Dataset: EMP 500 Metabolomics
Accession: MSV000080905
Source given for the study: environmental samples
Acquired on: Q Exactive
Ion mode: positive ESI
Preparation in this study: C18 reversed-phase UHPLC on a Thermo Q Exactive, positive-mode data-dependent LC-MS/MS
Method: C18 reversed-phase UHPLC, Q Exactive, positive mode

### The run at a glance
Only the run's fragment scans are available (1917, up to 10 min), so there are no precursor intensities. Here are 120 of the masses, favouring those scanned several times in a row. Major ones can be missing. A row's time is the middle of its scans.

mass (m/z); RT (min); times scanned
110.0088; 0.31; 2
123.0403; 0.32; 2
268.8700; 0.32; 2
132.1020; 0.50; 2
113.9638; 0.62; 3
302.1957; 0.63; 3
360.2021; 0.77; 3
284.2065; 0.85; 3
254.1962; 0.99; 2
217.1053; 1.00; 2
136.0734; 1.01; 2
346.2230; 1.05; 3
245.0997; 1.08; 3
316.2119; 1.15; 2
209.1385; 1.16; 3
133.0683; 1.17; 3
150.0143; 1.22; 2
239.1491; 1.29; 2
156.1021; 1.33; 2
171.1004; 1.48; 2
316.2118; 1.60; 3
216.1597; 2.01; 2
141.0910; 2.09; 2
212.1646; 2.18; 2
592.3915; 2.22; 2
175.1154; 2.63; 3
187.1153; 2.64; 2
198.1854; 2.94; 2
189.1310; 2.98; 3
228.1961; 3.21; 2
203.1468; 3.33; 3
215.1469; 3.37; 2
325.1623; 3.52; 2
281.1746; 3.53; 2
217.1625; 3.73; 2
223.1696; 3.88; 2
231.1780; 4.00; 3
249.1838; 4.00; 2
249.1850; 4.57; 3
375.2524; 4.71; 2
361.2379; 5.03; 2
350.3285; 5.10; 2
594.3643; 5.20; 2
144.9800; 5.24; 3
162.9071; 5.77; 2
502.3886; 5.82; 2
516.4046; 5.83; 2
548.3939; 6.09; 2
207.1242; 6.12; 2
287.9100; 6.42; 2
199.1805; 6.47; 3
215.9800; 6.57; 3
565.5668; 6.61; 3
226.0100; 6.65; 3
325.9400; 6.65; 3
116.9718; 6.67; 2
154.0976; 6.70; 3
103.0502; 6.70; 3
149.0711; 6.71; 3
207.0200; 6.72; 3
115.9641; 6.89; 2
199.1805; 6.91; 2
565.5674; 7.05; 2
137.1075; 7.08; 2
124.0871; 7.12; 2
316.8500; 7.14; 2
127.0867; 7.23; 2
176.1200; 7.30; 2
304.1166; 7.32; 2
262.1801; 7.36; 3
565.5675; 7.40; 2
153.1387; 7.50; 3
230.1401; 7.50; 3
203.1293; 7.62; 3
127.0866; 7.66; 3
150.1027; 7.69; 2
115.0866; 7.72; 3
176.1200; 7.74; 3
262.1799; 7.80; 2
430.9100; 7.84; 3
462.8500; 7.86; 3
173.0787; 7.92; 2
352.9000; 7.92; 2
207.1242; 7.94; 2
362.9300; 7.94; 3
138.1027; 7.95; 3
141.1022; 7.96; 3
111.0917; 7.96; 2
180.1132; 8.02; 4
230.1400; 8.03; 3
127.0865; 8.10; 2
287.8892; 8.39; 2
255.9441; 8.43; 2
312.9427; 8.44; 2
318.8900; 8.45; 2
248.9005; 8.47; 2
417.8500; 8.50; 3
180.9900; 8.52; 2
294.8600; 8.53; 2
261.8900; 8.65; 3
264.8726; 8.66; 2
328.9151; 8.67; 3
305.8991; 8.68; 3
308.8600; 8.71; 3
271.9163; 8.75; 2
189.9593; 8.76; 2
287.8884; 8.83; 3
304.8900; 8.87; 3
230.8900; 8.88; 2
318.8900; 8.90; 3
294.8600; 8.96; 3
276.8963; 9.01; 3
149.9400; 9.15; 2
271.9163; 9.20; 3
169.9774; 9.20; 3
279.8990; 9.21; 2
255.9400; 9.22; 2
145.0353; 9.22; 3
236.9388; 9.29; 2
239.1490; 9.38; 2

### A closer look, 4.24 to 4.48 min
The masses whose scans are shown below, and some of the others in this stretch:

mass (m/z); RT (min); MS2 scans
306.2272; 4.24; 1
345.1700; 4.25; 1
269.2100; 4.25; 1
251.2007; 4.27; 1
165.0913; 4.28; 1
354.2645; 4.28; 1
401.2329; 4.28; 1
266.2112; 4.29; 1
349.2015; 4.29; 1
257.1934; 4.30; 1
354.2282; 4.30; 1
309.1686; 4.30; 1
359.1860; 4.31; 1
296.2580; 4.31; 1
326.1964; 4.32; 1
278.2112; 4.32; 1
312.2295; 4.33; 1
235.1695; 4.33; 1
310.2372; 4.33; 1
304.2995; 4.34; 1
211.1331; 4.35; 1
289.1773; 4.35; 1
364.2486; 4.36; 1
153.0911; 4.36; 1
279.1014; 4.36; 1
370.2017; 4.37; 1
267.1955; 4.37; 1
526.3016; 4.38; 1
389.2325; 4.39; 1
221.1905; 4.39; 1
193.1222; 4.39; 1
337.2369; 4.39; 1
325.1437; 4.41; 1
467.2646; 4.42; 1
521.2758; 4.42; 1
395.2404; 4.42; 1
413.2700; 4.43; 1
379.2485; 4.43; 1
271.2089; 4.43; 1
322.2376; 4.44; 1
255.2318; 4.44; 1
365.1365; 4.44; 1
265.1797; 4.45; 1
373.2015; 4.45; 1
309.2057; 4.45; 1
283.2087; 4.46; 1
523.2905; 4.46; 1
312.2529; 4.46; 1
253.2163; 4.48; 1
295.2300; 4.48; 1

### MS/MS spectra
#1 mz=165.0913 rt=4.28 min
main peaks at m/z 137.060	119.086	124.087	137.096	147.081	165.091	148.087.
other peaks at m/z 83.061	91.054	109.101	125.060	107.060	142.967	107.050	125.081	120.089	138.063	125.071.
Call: Likely formula C10H12O2 ([M+H]+, ion C10H13O2+). Confidence 0.79.
Fragment ions: 165.091 precursor; 147.081 C10H11O+; 137.096 C9H13O+; 137.060 C8H9O2+; 125.060 C7H9O2+; 119.086 C9H11+; 109.101 C8H13+; 107.050 C7H7O+; 91.054 C7H7+
Candidates for C10H12O2 [M+H]+, with the chance of each: Thymoquinone, CC1=CC(=O)C(C(C)C)=CC1=O 18%; 3-methyl-6-propan-2-ylcyclohexa-3,5-diene-1,2-dione, CC1=CC=C(C(C)C)C(=O)C1=O 11%; Duroquinone, CC1=C(C)C(=O)C(C)=C(C)C1=O 6%; 2-methyl-6-propan-2-ylcyclohexa-2,5-diene-1,4-dione, CC1=CC(=O)C=C(C(C)C)C1=O 4%; 2,6-dimethyl-2,3-dihydro-1-benzofuran-4-ol, Cc1cc(O)c2c(c1)OC(C)C2 4%; not listed 57%

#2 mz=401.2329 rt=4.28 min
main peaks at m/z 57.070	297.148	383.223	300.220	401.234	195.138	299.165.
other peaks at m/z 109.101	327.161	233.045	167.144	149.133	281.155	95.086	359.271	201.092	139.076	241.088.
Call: Ion formula C24H33O5+; adduct and structure open. Confidence 0.97.
Fragment ions: 401.234 precursor; 383.223 C24H31O4+; 327.161 C20H23O4+; 299.165 C19H23O3+; 297.148 C19H21O3+; 281.155 C19H21O2+; 233.045 C12H9O5+; 201.092 C13H13O2+; 195.138 C12H19O2+; 167.144 C11H19O+; 149.133 C11H17+; 139.076 C8H11O2+; 109.101 C8H13+; 95.086 C7H11+; 57.070 C4H9+

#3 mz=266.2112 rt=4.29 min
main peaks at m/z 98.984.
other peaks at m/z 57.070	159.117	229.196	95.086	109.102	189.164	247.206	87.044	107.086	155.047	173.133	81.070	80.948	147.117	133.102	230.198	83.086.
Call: Fragments with one fitting formula: 109.102 C8H13+, 95.086 C7H11+, 57.070 C4H9+.

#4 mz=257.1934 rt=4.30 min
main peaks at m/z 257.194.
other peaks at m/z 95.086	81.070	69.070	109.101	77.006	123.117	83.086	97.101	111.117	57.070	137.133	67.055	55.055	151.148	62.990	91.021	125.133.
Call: Tentative formulas, best first: C15H29OS+ 0.84. Assuming C15H29OS+: assigned product ions: 151.148 C11H19+, 137.133 C10H17+, 125.133 C9H17+, 123.117 C9H15+, 111.117 C8H15+, 109.101 C8H13+, 97.101 C7H13+, 95.086 C7H11+, 91.021 C3H7OS+, 83.086 C6H11+, 81.070 C6H9+, 77.006 C2H5OS+, 69.070 C5H9+, 67.055 C5H7+, 62.990 CH3OS+, 57.070 C4H9+, 55.055 C4H7+.

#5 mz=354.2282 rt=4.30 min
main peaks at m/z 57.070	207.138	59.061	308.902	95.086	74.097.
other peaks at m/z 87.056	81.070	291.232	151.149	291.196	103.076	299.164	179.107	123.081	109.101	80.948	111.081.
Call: Ion formula C19H32NO5+; adduct and structure open. A better scan would help confirm this. Confidence 0.91.
Fragment ions: 291.196 C18H27O3+; 207.138 C13H19O2+; 179.107 C11H15O2+; 151.149 C11H19+; 123.081 C8H11O+; 111.081 C7H11O+; 109.101 C8H13+; 103.076 C5H11O2+; 95.086 C7H11+; 81.070 C6H9+; 57.070 C4H9+

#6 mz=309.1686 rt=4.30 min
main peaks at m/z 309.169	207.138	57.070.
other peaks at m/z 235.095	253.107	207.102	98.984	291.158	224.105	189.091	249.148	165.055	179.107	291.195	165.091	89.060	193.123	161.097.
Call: Ion formula C17H25O5+; adduct and structure open. Possibly formed in the source. Confidence 0.96.
Fragment ions: 309.169 precursor; 291.158 C17H23O4+; 253.107 C13H17O5+; 249.148 C15H21O3+; 224.105 C12H16O4+•; 207.138 C13H19O2+; 207.102 C12H15O3+; 193.123 C12H17O2+; 189.091 C12H13O2+; 179.107 C11H15O2+; 165.091 C10H13O2+; 165.055 C9H9O3+; 161.097 C11H13O+; 57.070 C4H9+

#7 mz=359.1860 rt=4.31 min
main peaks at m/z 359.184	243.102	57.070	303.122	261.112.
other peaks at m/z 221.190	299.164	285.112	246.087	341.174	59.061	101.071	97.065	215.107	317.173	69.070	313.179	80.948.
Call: Ion formula C21H27O5+; adduct and structure open. Confidence 0.97.
Fragment ions: 359.184 precursor; 341.174 C21H25O4+; 313.179 C20H25O3+; 303.122 C17H19O5+; 299.164 C19H23O3+; 285.112 C17H17O4+; 261.112 C15H17O4+; 243.102 C15H15O3+; 215.107 C14H15O2+; 97.065 C6H9O+; 69.070 C5H9+; 57.070 C4H9+

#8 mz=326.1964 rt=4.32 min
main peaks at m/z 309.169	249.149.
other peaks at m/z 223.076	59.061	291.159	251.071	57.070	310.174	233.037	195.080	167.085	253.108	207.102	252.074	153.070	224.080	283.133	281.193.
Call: Likely formula C17H24O5 ([M+NH4]+, ion C17H28NO5+). Confidence 0.95.
Fragment ions: 309.169 C17H25O5+; 291.159 C17H23O4+; 253.108 C13H17O5+; 249.149 C15H21O3+; 207.102 C12H15O3+; 195.080 C14H11O+; 167.085 C13H11+; 153.070 C12H9+; 57.070 C4H9+

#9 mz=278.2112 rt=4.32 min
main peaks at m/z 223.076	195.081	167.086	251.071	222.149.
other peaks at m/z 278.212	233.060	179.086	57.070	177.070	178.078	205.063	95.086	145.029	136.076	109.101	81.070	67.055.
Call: Ion formula probably C17H28NO2+. Much of the strong signal is not assigned to this ion.

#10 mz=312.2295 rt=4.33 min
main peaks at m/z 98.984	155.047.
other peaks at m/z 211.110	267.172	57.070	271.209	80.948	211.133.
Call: Likely formula C14H31O4P ([M+NH4]+, ion C14H35NO4P+). Confidence 0.72. Likely class: Organic phosphoric acids and derivatives.
Fragment ions: 267.172 C12H28O4P+; 211.110 C8H20O4P+; 155.047 C4H12O4P+; 98.984 H4O4P+
Candidates for C14H31O4P [M+NH4]+, with the chance of each: dibutyl hexyl phosphate, CCCCCCOP(=O)(OCCCC)OCCCC 11%; butyl ethyl octyl phosphate, CCCCCCCCOP(=O)(OCC)OCCCC 4%; not listed 85%

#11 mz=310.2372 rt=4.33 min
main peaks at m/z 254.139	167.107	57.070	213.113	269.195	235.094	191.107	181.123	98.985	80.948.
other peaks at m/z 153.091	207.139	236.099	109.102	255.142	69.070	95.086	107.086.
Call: Ion formula probably C18H32NO3+. Confidence 0.54.
Fragment ions: 207.139 C13H19O2+; 181.123 C11H17O2+; 167.107 C10H15O2+; 153.091 C9H13O2+; 109.102 C8H13+; 107.086 C8H11+; 95.086 C7H11+; 69.070 C5H9+; 57.070 C4H9+

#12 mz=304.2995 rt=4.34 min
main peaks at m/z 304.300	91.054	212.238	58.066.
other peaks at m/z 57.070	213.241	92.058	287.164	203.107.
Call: [M]+ of C21H38N; a weak lead is Benzododecinium, CCCCCCCCCCCC[N+](C)(C)Cc1ccccc1 or something close to it. Confidence 0.69. Likely class: Benzene and substituted derivatives.
Fragment ions: 304.300 precursor; 212.238 C14H30N+; 91.054 C7H7+; 58.066 C3H8N+; 57.070 C4H9+

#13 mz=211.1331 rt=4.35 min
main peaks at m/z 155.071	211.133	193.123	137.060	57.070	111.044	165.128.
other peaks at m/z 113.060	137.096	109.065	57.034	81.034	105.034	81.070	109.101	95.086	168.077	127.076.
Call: Ion formula C12H19O3+; adduct and structure open. Confidence 1.00.
Fragment ions: 211.133 precursor; 193.123 C12H17O2+; 165.128 C11H17O+; 155.071 C8H11O3+; 137.096 C9H13O+; 137.060 C8H9O2+; 127.076 C7H11O2+; 113.060 C6H9O2+; 111.044 C6H7O2+; 109.101 C8H13+; 109.065 C7H9O+; 105.034 C7H5O+; 95.086 C7H11+; 81.070 C6H9+; 81.034 C5H5O+; 57.070 C4H9+; 57.034 C3H5O+

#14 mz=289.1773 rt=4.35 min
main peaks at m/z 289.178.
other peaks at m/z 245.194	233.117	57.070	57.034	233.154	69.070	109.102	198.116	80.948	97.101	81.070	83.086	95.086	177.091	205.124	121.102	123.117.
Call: Ion formula C16H26NaO3+; adduct and structure open. Another ion of the same compound would help confirm this.

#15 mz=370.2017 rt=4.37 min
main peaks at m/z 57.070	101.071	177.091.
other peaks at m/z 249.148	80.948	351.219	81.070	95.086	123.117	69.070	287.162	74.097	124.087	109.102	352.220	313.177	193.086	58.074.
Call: Ion formula probably C22H28NO4+. A better scan would help confirm this. Confidence 0.71.
Fragment ions: 249.148 C15H21O3+; 193.086 C11H13O3+; 177.091 C11H13O2+; 123.117 C9H15+; 109.102 C8H13+; 95.086 C7H11+; 81.070 C6H9+; 74.097 C4H12N+; 69.070 C5H9+; 57.070 C4H9+

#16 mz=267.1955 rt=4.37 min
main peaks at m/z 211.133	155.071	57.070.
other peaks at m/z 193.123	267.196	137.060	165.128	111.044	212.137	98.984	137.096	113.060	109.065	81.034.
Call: Likely formula C16H26O3 ([M+H]+, ion C16H27O3+). Confidence 0.87.
Fragment ions: 267.196 precursor; 211.133 C12H19O3+; 193.123 C12H17O2+; 165.128 C11H17O+; 155.071 C8H11O3+; 137.096 C9H13O+; 137.060 C8H9O2+; 111.044 C6H7O2+; 57.070 C4H9+

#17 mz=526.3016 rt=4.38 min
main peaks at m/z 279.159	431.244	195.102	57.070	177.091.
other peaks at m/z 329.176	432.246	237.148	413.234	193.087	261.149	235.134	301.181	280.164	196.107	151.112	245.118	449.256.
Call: Likely formula C27H40O9 ([M+NH4]+, ion C27H44NO9+). Confidence 0.94.
Fragment ions: 449.256 C25H37O7+; 431.244 C25H35O6+; 413.234 C25H33O5+; 301.181 C19H25O3+; 279.159 C16H23O4+; 261.149 C16H21O3+; 245.118 C15H17O3+; 237.148 C14H21O3+; 235.134 C14H19O3+; 195.102 C11H15O3+; 193.087 C11H13O3+; 177.091 C11H13O2+; 151.112 C10H15O+; 57.070 C4H9+

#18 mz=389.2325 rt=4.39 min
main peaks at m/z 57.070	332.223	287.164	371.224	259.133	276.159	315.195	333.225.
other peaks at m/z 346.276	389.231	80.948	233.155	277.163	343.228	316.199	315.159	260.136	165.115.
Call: Ion formula C23H33O5+; adduct and structure open. Confidence 0.92.
Fragment ions: 389.231 precursor; 371.224 C23H31O4+; 343.228 C22H31O3+; 315.195 C20H27O3+; 315.159 C19H23O4+; 287.164 C18H23O3+; 259.133 C16H19O3+; 233.155 C15H21O2+; 57.070 C4H9+

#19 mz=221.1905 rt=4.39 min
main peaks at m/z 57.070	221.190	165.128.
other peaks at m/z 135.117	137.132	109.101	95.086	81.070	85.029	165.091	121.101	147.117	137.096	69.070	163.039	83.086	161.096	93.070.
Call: Likely formula C15H24O ([M+H]+, ion C15H25O+). Confidence 0.83.
Fragment ions: 221.190 precursor; 165.128 C11H17O+; 137.132 C10H17+; 135.117 C10H15+; 109.101 C8H13+; 95.086 C7H11+; 81.070 C6H9+; 57.070 C4H9+

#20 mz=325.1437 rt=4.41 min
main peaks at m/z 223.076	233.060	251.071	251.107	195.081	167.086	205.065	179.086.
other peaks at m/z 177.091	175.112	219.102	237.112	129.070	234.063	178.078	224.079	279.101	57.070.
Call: Likely formula C20H20O4 ([M+H]+, ion C20H21O4+). Confidence 0.97.
Fragment ions: 279.101 C18H15O3+; 251.107 C17H15O2+; 251.071 C16H11O3+; 237.112 C13H17O4+; 223.076 C15H11O2+; 219.102 C13H15O3+; 205.065 C15H9O+; 195.081 C14H11O+; 179.086 C14H11+; 177.091 C11H13O2+; 175.112 C12H15O+; 167.086 C13H11+; 129.070 C10H9+; 57.070 C4H9+
Candidates for C20H20O4 [M+H]+, with the chance of each: diethyl (E)-2,3-diphenylbut-2-enedioate, CCOC(=O)C(=C(C(=O)OCC)c1ccccc1)c1ccccc1 34%; not listed 66%

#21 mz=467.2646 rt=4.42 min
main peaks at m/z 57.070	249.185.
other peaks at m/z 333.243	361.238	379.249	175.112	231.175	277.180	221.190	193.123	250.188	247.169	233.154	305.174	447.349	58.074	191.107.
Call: Ion formula probably C25H39O8+. A better scan would help confirm this. Confidence 0.69.
Fragment ions: 379.249 C22H35O5+; 361.238 C22H33O4+; 333.243 C21H33O3+; 277.180 C17H25O3+; 249.185 C16H25O2+; 231.175 C16H23O+; 221.190 C15H25O+; 193.123 C12H17O2+; 175.112 C12H15O+; 57.070 C4H9+

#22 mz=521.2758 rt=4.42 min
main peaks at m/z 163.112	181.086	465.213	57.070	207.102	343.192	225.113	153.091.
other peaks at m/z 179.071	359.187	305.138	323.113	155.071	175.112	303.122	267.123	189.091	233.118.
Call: Ion formula probably C28H41O9+. Confidence 0.72.
Fragment ions: 465.213 C24H33O9+; 359.187 C21H27O5+; 343.192 C21H27O4+; 323.113 C16H19O7+; 305.138 C17H21O5+; 303.122 C17H19O5+; 267.123 C14H19O5+; 233.118 C14H17O3+; 225.113 C12H17O4+; 207.102 C12H15O3+; 189.091 C12H13O2+; 181.086 C10H13O3+; 179.071 C10H11O3+; 175.112 C12H15O+; 163.112 C11H15O+; 155.071 C8H11O3+; 153.091 C9H13O2+; 57.070 C4H9+

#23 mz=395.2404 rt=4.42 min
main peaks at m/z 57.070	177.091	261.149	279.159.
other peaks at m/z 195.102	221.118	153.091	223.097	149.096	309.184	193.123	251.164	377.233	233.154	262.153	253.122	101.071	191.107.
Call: Ion formula probably C20H36NaO6+. Another ion of the same compound would help confirm this. Confidence 0.77.
Fragment ions: 251.164 C15H23O3+; 195.102 C11H15O3+; 193.123 C12H17O2+; 177.091 C11H13O2+; 153.091 C9H13O2+; 149.096 C10H13O+; 57.070 C4H9+

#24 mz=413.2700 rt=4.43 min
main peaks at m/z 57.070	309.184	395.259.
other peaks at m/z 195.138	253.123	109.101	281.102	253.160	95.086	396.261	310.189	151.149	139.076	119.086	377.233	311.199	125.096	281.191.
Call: Ion formula C26H37O4+; adduct and structure open. Confidence 0.97.
Fragment ions: 395.259 C26H35O3+; 309.184 C21H25O2+; 253.123 C17H17O2+; 195.138 C12H19O2+; 109.101 C8H13+; 57.070 C4H9+

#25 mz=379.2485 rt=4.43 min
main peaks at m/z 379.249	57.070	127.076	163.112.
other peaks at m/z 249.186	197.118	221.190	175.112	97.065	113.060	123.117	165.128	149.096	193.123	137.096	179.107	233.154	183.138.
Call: Likely formula C22H34O5 ([M+H]+, ion C22H35O5+). Confidence 0.85.
Fragment ions: 379.249 precursor; 249.186 C16H25O2+; 233.154 C15H21O2+; 221.190 C15H25O+; 197.118 C11H17O3+; 193.123 C12H17O2+; 183.138 C11H19O2+; 179.107 C11H15O2+; 175.112 C12H15O+; 165.128 C11H17O+; 163.112 C11H15O+; 149.096 C10H13O+; 137.096 C9H13O+; 127.076 C7H11O2+; 123.117 C9H15+; 113.060 C6H9O2+; 97.065 C6H9O+; 57.070 C4H9+

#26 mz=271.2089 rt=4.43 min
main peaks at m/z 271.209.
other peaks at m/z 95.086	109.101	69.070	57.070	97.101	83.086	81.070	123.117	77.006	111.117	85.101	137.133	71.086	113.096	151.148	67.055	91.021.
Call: Likely formula C16H30OS ([M+H]+, ion C16H31OS+). A better scan would help confirm this. Confidence 0.80.
Fragment ions: 271.209 precursor; 151.148 C11H19+; 137.133 C10H17+; 123.117 C9H15+; 113.096 C7H13O+; 111.117 C8H15+; 109.101 C8H13+; 97.101 C7H13+; 95.086 C7H11+; 91.021 C3H7OS+; 85.101 C6H13+; 83.086 C6H11+; 81.070 C6H9+; 77.006 C2H5OS+; 71.086 C5H11+; 69.070 C5H9+; 67.055 C5H7+; 57.070 C4H9+

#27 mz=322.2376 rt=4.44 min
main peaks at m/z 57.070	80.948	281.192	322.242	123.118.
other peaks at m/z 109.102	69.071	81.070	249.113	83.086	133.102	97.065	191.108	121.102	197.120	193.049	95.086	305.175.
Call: Ion formula probably C19H32NO3+. Confidence 0.87.
Fragment ions: 322.242 precursor; 191.108 C12H15O2+; 133.102 C10H13+; 123.118 C9H15+; 121.102 C9H13+; 109.102 C8H13+; 97.065 C6H9O+; 95.086 C7H11+; 83.086 C6H11+; 81.070 C6H9+; 69.071 C5H9+; 57.070 C4H9+

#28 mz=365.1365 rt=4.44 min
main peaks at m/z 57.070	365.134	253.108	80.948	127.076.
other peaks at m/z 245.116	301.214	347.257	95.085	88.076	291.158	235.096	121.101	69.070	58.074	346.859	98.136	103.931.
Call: Ion formula probably C20H22NaO5+. A better scan would help confirm this. Confidence 0.68.
Fragment ions: 365.134 precursor; 253.108 C13H17O5+; 235.096 C13H15O4+; 127.076 C7H11O2+; 121.101 C9H13+; 95.085 C7H11+; 69.070 C5H9+; 57.070 C4H9+

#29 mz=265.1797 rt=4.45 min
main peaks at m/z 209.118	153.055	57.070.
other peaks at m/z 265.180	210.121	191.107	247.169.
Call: Ion formula C16H25O3+; adduct and structure open. Confidence 1.00. Likely class: Benzene and substituted derivatives.
Fragment ions: 265.180 precursor; 209.118 C12H17O3+; 153.055 C8H9O3+; 57.070 C4H9+

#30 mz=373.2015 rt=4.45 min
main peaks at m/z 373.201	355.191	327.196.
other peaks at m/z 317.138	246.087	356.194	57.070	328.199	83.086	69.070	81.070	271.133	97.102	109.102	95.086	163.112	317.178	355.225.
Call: Ion formula C22H29O5+; adduct and structure open. Confidence 1.00.
Fragment ions: 373.201 precursor; 355.191 C22H27O4+; 327.196 C21H27O3+; 317.138 C18H21O5+; 271.133 C17H19O3+; 163.112 C11H15O+; 109.102 C8H13+; 97.102 C7H13+; 95.086 C7H11+; 83.086 C6H11+; 81.070 C6H9+; 69.070 C5H9+; 57.070 C4H9+

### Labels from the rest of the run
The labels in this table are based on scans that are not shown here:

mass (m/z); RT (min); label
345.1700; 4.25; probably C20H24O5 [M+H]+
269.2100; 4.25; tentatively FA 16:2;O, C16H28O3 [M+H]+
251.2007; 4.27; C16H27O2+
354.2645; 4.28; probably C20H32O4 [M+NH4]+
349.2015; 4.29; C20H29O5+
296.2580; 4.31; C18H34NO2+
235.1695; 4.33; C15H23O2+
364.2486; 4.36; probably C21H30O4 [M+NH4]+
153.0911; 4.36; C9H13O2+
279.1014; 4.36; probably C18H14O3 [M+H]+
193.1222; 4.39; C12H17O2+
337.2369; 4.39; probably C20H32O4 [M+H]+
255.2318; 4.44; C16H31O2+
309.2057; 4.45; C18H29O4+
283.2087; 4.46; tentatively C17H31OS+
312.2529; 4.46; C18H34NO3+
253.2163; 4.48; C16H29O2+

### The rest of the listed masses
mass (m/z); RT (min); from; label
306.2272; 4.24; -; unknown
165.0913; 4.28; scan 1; probably C10H12O2 [M+H]+
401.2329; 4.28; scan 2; C24H33O5+
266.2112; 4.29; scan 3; unknown
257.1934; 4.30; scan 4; unknown
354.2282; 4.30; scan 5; probably C19H32NO5+
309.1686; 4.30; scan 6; probably C17H25O5+
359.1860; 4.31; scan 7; C21H27O5+
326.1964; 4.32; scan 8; probably C17H24O5 [M+NH4]+
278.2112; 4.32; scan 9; tentatively C17H28NO2+ (the spectrum may be mixed)
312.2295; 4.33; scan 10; probably C14H31O4P [M+NH4]+
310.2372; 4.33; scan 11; tentatively C18H32NO3+
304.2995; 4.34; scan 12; tentatively Benzododecinium or an isomer, C21H38N [M]+, usually a lab contaminant
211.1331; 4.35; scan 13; C12H19O3+
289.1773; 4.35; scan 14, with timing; probably [M+Na]+ of the molecule that gives 267.1955 (C16H26O3)
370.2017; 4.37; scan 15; tentatively C22H28NO4+
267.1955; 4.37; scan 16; probably C16H26O3 [M+H]+
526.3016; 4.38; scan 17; probably C27H40O9 [M+NH4]+
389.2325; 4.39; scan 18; C23H33O5+
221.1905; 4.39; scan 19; probably C15H24O [M+H]+
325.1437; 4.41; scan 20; probably C20H20O4 [M+H]+
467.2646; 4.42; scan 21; tentatively C25H39O8+
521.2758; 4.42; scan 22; tentatively C28H41O9+
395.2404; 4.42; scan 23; tentatively C20H36NaO6+
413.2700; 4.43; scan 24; C26H37O4+
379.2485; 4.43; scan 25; probably C22H34O5 [M+H]+
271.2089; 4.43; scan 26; probably C16H30OS [M+H]+
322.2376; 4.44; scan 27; tentatively C19H32NO3+
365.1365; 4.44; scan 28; tentatively C20H22NaO5+
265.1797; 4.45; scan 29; C16H25O3+
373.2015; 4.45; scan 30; C22H29O5+
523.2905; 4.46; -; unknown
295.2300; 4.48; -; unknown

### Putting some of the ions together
- At 4.37 min, 2 masses probably come from one molecule, C16H26O3: 267.1955 [M+H]+ and 289.1773 [M+Na]+.